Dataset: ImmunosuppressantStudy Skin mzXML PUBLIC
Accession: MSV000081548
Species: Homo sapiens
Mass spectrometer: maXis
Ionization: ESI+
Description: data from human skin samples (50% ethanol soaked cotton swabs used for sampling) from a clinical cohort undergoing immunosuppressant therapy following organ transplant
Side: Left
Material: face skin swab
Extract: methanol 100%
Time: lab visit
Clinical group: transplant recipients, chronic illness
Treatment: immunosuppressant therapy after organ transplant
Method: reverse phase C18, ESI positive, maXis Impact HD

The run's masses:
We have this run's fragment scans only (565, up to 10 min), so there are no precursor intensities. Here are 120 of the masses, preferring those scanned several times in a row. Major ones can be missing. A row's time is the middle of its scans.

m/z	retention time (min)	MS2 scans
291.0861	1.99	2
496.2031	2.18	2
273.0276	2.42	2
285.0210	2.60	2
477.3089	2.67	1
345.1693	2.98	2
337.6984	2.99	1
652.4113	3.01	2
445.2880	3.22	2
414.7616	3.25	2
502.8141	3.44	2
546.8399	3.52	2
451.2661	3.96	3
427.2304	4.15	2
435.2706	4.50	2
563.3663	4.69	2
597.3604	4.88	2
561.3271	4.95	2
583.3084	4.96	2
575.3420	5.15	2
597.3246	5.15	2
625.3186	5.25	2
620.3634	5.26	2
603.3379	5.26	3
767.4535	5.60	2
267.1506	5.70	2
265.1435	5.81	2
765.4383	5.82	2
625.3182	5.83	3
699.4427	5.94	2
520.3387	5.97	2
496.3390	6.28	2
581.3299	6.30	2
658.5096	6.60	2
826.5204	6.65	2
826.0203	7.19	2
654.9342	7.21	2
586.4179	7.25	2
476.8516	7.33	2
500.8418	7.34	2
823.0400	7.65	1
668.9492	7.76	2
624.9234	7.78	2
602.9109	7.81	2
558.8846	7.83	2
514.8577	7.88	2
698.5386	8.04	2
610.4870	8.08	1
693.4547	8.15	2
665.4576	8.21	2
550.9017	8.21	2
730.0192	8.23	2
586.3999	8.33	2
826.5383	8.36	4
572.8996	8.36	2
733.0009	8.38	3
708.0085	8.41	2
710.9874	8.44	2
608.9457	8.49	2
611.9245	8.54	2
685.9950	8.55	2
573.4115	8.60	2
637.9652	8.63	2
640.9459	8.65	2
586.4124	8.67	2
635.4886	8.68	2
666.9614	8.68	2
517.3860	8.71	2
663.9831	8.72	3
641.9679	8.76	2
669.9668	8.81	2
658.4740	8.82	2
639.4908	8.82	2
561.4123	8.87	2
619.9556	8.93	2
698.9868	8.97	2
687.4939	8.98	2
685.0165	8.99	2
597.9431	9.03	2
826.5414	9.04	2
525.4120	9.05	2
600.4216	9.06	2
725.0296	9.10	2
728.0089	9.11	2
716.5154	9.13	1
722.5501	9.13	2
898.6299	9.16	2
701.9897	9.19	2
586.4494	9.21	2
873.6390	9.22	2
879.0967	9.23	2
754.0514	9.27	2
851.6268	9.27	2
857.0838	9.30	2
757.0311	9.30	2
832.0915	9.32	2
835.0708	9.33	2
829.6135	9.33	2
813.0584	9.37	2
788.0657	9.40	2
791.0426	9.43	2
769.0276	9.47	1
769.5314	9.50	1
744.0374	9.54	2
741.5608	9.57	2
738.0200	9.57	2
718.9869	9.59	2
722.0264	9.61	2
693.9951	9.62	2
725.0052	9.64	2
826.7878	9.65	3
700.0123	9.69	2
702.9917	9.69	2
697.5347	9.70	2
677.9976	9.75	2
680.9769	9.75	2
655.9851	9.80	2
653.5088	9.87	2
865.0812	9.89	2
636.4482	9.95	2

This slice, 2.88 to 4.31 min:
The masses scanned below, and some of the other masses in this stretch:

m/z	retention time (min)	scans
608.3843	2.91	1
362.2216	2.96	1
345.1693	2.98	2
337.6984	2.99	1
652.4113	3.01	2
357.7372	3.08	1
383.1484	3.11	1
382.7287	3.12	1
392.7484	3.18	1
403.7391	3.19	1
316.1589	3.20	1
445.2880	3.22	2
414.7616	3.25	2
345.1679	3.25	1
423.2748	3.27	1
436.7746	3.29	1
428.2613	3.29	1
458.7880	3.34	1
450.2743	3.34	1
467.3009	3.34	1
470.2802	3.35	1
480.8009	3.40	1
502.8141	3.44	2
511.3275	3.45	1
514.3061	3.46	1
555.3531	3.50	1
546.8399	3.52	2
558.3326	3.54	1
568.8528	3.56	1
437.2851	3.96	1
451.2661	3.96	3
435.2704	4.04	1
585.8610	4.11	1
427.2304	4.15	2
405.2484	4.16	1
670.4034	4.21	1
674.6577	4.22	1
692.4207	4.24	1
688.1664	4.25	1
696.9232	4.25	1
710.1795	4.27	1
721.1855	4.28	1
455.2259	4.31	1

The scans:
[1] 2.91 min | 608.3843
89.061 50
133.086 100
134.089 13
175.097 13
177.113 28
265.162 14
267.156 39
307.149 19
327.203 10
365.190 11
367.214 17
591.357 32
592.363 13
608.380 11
[M+NH4]+ of C26H54O14, probably HO-PEG13-OH, OCCOCCOCCOCCOCCOCCOCCOCCOCCOCCOCCOCCOCCO. Class: Organooxygen compounds.
Peak assignments:
- 608.380 precursor
- 591.357 C26H55O14+ (loss of NH3)
- 327.203 C14H31O8+ (*OCCOCCOCCOCCOCCOCCOCCO)
- 175.097 C8H15O4+
Structure candidates for C26H54O14 [M+NH4]+, most likely first:
- 83% HO-PEG13-OH, OCCOCCOCCOCCOCCOCCOCCOCCOCCOCCOCCOCCOCCO
- 17% none of these

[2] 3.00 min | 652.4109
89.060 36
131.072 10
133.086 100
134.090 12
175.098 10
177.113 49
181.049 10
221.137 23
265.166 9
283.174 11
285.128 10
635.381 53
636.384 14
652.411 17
[M+NH4]+ of C28H58O15, probably HO-PEG14-OH, OCCOCCOCCOCCOCCOCCOCCOCCOCCOCCOCCOCCOCCOCCO.
Peak assignments:
- 652.411 precursor
- 285.128 C21H17O+
- 283.174 C12H27O7+ (*OCCOCCOCCOCCOCCOCCO)
- 265.166 C12H25O6+ (*CCOCCOCCOCCOCCOCCO)
- 221.137 C10H21O5+ (*CCOCCOCCOCCOCCO)
- 181.049 C9H9O4+
- 175.098 C8H15O4+
- 89.060 C4H9O2+ (*CCOCCO)
Structure candidates for C28H58O15 [M+NH4]+, most likely first:
- 84% HO-PEG14-OH, OCCOCCOCCOCCOCCOCCOCCOCCOCCOCCOCCOCCOCCOCCO
- 16% none of these

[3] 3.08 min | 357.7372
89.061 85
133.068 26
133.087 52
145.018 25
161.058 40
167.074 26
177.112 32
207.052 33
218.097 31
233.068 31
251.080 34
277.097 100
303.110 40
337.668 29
Low-mass fragments fit 89.061 C4H9O2+. Commonly read as 89.061 (polyethylene glycol unit), though other structures fit. No confident formula. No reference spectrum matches.

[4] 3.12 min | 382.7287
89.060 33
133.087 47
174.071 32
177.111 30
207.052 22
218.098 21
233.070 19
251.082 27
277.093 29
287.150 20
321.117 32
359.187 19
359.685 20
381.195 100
Low-mass fragments fit 89.060 C4H9O2+. Commonly read as 89.060 (polyethylene glycol unit), though other structures fit. No confident formula. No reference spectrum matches.

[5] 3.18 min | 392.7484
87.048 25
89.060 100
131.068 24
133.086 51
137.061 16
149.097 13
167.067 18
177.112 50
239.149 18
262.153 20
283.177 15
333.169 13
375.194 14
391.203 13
Low-mass fragments fit 149.097 C10H13O+, 137.061 C8H9O2+, 89.060 C4H9O2+. Commonly read as 89.060 (polyethylene glycol unit), though other structures fit. No confident formula. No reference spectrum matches.

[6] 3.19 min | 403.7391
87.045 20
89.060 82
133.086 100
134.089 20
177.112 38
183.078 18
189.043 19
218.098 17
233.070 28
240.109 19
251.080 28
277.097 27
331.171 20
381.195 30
Low-mass fragments fit 89.060 C4H9O2+, 87.045 C4H7O2+. Commonly read as 89.060 (polyethylene glycol unit), though other structures fit. No confident formula. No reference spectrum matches.

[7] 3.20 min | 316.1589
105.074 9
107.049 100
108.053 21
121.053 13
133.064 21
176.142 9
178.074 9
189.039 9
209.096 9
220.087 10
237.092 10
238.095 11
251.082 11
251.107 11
No confident formula. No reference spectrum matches.

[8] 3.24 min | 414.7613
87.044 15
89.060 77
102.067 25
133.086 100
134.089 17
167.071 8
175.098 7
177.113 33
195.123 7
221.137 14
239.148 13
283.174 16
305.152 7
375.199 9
Low-mass fragments fit 89.060 C4H9O2+, 87.044 C4H7O2+. Commonly read as 89.060 (polyethylene glycol unit), though other structures fit. No confident formula. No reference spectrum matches.

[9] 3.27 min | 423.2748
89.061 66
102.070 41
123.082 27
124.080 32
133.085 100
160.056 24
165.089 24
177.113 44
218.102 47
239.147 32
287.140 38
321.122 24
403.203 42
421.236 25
Best ion formula, uncertain: C24H39O6+. Some main peaks are unassigned, so the spectrum may be mixed.

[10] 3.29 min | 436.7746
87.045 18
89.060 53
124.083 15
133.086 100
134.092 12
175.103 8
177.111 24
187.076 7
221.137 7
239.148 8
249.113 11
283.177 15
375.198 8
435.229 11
Low-mass fragments fit 89.060 C4H9O2+, 87.045 C4H7O2+. Commonly read as 89.060 (polyethylene glycol unit), though other structures fit. No confident formula. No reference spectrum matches.

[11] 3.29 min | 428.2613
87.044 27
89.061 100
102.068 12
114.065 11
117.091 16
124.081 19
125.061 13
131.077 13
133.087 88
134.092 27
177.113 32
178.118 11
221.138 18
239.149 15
Low-mass fragments fit 125.061 C7H9O2+, 87.044 C4H7O2+. No confident formula. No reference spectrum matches.

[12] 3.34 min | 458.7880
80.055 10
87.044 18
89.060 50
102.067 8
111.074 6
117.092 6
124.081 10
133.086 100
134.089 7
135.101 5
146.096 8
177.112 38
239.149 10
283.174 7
Low-mass fragments fit 146.096 C10H12N+, 135.101 C6H15O3+, 117.092 C6H13O2+, 89.060 C4H9O2+, 87.044 C4H7O2+. Commonly read as 89.060 (polyethylene glycol unit), though other structures fit. No confident formula. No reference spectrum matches.

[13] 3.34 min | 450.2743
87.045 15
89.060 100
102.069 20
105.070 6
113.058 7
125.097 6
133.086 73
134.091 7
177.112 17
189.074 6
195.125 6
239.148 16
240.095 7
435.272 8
Low-mass fragments fit 125.097 C8H13O+, 105.070 C8H9+, 89.060 C4H9O2+, 87.045 C4H7O2+. Commonly read as 89.060 (polyethylene glycol unit), though other structures fit. No confident formula. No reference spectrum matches.

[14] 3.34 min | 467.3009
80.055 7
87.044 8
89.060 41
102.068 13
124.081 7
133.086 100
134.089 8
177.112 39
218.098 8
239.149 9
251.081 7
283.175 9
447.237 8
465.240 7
Low-mass fragments fit 89.060 C4H9O2+, 87.044 C4H7O2+. Commonly read as 89.060 (polyethylene glycol unit), though other structures fit. No confident formula. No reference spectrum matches.

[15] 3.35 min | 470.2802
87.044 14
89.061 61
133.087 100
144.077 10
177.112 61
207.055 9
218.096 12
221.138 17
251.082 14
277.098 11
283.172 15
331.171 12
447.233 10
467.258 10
Low-mass fragments fit 87.044 C4H7O2+. No confident formula. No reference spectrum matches.

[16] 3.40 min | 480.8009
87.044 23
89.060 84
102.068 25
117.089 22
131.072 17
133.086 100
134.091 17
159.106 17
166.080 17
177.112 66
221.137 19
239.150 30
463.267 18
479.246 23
Low-mass fragments fit 89.060 C4H9O2+, 87.044 C4H7O2+. Commonly read as 89.060 (polyethylene glycol unit), though other structures fit. No confident formula. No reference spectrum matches.

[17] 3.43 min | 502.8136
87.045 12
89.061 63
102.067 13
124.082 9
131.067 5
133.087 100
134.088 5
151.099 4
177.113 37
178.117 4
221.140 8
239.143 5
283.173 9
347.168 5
Low-mass fragments fit 89.061 C4H9O2+, 87.045 C4H7O2+. Commonly read as 89.061 (polyethylene glycol unit), though other structures fit. No confident formula. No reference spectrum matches.

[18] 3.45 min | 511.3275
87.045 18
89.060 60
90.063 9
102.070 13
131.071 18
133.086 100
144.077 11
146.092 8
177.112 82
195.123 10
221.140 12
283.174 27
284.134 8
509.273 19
Best ion formula, uncertain: C28H47O8+. This scan alone may not settle the call.
Peak assignments:
- 283.174 C12H27O7+
- 195.123 C8H19O5+
- 131.071 C6H11O3+
- 87.045 C4H7O2+

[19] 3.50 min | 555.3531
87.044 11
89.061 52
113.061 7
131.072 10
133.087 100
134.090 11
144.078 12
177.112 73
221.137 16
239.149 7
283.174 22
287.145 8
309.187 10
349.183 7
Best ion formula, uncertain: C30H51O9+. This scan alone may not settle the call.
Peak assignments:
- 287.145 C21H19O+
- 283.174 C12H27O7+
- 239.149 C10H23O6+
- 89.061 C4H9O2+
- 87.044 C4H7O2+

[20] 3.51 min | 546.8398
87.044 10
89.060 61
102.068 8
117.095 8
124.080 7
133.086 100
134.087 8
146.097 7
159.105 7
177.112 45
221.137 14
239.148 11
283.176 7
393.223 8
Low-mass fragments fit 146.097 C10H12N+, 89.060 C4H9O2+, 87.044 C4H7O2+. Commonly read as 89.060 (polyethylene glycol unit), though other structures fit. No confident formula. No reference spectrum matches.

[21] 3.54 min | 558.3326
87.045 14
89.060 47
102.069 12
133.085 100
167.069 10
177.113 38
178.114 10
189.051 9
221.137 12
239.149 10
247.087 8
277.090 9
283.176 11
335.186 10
Low-mass fragments fit 89.060 C4H9O2+, 87.045 C4H7O2+. Commonly read as 89.060 (polyethylene glycol unit), though other structures fit. No confident formula. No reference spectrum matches.

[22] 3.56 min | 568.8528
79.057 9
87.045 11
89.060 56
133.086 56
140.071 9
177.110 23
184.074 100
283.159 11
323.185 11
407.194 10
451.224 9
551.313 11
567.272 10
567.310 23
Low-mass fragments fit 89.060 C4H9O2+. Commonly read as 89.060 (polyethylene glycol unit), though other structures fit. No confident formula. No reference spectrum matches.

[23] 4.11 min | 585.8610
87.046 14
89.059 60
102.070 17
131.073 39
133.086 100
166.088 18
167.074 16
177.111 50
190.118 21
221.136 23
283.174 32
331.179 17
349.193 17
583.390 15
Low-mass fragments fit 89.059 C4H9O2+. Commonly read as 89.059 (polyethylene glycol unit), though other structures fit. No confident formula. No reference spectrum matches.

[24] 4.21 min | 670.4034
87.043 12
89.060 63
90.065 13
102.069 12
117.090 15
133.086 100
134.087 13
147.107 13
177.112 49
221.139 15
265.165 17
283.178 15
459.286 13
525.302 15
Low-mass fragments fit 89.060 C4H9O2+, 87.043 C4H7O2+. Commonly read as 89.060 (polyethylene glycol unit), though other structures fit. No confident formula. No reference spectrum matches.

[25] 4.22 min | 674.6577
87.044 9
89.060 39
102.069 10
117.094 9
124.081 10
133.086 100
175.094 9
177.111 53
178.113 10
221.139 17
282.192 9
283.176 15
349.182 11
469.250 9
Low-mass fragments fit 89.060 C4H9O2+, 87.044 C4H7O2+. Commonly read as 89.060 (polyethylene glycol unit), though other structures fit. No confident formula. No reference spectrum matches.

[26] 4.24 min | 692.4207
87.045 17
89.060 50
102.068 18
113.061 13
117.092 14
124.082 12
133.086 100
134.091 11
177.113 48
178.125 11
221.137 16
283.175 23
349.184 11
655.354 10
Best ion formula, uncertain: C34H62NO13+.
Peak assignments:
- 283.175 C12H27O7+
- 221.137 C10H21O5+
- 117.092 C6H13O2+
- 89.060 C4H9O2+
- 87.045 C4H7O2+

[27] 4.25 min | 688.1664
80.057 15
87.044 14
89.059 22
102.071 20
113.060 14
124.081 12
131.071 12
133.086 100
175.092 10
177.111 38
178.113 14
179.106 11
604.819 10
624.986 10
Low-mass fragments fit 89.059 C4H9O2+, 87.044 C4H7O2+. Commonly read as 89.059 (polyethylene glycol unit), though other structures fit. No confident formula. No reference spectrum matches.

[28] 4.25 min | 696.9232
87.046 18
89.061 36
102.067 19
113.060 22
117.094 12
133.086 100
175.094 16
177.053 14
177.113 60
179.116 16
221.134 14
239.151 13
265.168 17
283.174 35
Low-mass fragments fit 113.060 C6H9O2+, 89.061 C4H9O2+. Commonly read as 89.061 (polyethylene glycol unit), though other structures fit. No confident formula. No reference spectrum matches.

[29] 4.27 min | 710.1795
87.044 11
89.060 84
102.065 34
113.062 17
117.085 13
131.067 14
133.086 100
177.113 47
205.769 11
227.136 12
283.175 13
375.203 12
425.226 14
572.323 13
Low-mass fragments fit 102.065 C3H8N3O+, 89.060 C4H9O2+, 87.044 C4H7O2+. Commonly read as 89.060 (polyethylene glycol unit), though other structures fit. No confident formula. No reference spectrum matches.

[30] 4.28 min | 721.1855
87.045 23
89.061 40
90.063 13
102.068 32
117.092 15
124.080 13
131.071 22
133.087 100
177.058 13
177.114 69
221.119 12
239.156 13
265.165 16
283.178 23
Low-mass fragments fit 89.061 C4H9O2+, 87.045 C4H7O2+. Commonly read as 89.061 (polyethylene glycol unit), though other structures fit. No confident formula. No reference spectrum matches.

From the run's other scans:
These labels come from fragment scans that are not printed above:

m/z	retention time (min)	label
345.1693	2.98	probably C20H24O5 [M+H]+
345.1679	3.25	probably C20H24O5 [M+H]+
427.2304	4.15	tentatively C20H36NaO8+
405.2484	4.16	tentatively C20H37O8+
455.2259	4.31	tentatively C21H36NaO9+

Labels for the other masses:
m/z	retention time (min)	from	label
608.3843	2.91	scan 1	likely HO-PEG13-OH, C26H54O14 [M+NH4]+, usually a lab contaminant
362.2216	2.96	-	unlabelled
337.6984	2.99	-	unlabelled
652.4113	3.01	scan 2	likely HO-PEG14-OH, C28H58O15 [M+NH4]+, usually a lab contaminant
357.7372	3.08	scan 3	unlabelled
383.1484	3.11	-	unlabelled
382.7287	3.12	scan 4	unlabelled
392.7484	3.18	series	likely a PEG-type polymer or detergent, one of a series with steps of C2H4O
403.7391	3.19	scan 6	unlabelled
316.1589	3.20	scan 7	unlabelled
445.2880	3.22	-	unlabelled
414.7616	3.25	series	likely a PEG-type polymer or detergent, one of a series with steps of C2H4O
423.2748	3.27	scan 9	tentatively C24H39O6+ (the spectrum may be mixed)
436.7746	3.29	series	likely a PEG-type polymer or detergent, one of a series with steps of C2H4O
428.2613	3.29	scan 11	unlabelled
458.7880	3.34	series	likely a PEG-type polymer or detergent, one of a series with steps of C2H4O
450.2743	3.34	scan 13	unlabelled
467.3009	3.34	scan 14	unlabelled
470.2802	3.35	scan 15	unlabelled
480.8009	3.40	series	likely a PEG-type polymer or detergent, one of a series with steps of C2H4O
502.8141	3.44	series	likely a PEG-type polymer or detergent, one of a series with steps of C2H4O
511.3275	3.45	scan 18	tentatively C28H47O8+
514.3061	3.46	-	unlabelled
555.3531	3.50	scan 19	tentatively C30H51O9+
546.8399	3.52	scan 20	unlabelled
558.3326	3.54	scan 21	unlabelled
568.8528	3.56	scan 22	unlabelled
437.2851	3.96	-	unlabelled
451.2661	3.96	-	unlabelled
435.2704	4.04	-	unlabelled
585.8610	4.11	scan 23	unlabelled
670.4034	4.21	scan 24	unlabelled
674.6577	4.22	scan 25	unlabelled
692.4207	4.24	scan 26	tentatively C34H62NO13+
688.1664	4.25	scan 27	unlabelled
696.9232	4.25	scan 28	unlabelled
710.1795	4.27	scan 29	unlabelled
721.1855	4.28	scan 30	unlabelled